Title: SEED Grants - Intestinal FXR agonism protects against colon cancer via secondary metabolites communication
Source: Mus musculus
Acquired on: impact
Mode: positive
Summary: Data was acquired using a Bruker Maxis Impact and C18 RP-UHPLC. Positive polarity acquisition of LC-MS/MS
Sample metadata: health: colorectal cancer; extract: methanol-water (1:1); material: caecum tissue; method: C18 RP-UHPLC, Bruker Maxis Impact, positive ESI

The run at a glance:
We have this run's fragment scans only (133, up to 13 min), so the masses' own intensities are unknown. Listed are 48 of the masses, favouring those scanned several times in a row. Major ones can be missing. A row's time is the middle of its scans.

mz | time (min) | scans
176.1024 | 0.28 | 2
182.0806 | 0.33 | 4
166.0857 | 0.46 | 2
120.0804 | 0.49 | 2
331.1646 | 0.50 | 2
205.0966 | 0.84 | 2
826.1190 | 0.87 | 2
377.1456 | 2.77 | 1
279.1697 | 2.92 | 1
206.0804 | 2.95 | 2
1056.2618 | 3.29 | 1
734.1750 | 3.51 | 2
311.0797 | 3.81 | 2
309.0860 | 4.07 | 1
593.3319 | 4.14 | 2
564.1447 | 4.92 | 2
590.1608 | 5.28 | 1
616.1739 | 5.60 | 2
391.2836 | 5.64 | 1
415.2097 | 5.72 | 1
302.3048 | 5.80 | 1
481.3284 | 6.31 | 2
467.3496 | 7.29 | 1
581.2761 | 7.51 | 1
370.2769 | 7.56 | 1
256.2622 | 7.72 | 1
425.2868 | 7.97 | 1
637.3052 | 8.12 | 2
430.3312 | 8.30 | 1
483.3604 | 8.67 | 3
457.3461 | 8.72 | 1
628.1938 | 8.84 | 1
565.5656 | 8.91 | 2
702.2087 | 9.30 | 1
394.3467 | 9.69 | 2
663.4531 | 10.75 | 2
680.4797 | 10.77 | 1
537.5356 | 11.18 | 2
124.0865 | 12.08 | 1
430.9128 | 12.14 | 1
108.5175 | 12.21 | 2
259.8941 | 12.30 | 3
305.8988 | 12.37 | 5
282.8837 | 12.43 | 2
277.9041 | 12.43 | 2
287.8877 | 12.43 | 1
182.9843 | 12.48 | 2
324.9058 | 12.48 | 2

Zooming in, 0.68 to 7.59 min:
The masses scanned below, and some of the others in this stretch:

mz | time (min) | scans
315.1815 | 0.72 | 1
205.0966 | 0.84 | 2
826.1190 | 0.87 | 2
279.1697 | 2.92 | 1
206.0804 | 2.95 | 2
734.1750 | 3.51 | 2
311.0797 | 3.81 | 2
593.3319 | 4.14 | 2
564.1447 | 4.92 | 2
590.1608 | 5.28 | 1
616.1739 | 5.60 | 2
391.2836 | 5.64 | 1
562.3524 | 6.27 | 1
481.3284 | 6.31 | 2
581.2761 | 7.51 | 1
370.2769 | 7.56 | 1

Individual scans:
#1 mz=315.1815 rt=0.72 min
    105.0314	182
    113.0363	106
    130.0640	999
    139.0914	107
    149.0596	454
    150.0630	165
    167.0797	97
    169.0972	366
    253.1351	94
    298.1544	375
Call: Precursor loses NH3 to 298.1544. Ion C17H23N4O2+, likely [M+H]+ of C17H22N4O2; structure open. This scan alone may not settle the call.

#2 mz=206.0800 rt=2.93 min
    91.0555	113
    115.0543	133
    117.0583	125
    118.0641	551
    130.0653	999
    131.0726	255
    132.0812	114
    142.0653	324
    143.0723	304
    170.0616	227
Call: Assigned ions: 130.0653 C9H8N+, 118.0641 C8H8N+. [M+H]+ of C11H11NO3; best candidate, uncertain: Indolelactic acid, O=C(O)C(O)Cc1c[nH]c2ccccc12. Likely class: Indoles and derivatives.
Ranked candidates for C11H11NO3 [M+H]+:
  Indolelactic acid, O=C(O)C(O)Cc1c[nH]c2ccccc12, p=0.63
  2-hydroxy-3-(1H-indol-6-yl)propanoic acid, O=C(O)C(O)Cc1ccc2cc[nH]c2c1, p=0.10
  2-hydroxy-3-(1H-indol-5-yl)propanoic acid, O=C(O)C(O)Cc1ccc2[nH]ccc2c1, p=0.05
  other, p=0.22

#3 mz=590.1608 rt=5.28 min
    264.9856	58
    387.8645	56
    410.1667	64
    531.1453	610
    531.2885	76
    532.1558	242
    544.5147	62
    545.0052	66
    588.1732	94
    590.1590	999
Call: Candidate ion formulas, none certain: C26H28N3O13+, score 0.08. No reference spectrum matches.

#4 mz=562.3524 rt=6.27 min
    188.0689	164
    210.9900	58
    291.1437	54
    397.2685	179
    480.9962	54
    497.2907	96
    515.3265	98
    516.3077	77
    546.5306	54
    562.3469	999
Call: Composition C33H49NNaO5+; not identified further. This scan alone may not settle the call.

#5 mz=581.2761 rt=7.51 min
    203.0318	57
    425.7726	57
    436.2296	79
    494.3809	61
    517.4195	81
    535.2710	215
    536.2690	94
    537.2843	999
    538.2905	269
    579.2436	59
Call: Precursor loses CO2 to 537.2843, CH2O2 to 535.2710. Formula: undetermined. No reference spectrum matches.

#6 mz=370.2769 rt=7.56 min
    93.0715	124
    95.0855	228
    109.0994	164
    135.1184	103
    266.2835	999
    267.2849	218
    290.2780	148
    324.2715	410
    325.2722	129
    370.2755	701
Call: Precursor loses CH2O2 to 324.2715. Fragment formulas: 324.2715 C20H38NS+, 266.2835 C18H36N+, 95.0855 C7H11+. Best ion formula, uncertain: C21H40NO2S+.

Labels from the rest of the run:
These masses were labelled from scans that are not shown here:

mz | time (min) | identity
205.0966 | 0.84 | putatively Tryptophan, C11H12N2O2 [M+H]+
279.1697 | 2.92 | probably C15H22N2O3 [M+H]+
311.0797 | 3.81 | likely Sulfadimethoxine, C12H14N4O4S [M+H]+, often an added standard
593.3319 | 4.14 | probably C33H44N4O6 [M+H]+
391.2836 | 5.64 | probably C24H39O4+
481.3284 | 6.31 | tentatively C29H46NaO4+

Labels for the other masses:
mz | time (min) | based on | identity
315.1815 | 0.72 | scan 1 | probably C17H22N4O2 [M+H]+
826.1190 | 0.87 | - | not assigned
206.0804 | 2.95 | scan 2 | tentatively Indolelactic acid, C11H11NO3 [M+H]+
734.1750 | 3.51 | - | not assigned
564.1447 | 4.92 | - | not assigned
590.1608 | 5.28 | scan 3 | not assigned
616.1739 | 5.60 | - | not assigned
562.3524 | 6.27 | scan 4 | probably C33H49NNaO5+
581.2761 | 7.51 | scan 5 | not assigned
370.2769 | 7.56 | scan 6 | tentatively C21H40NO2S+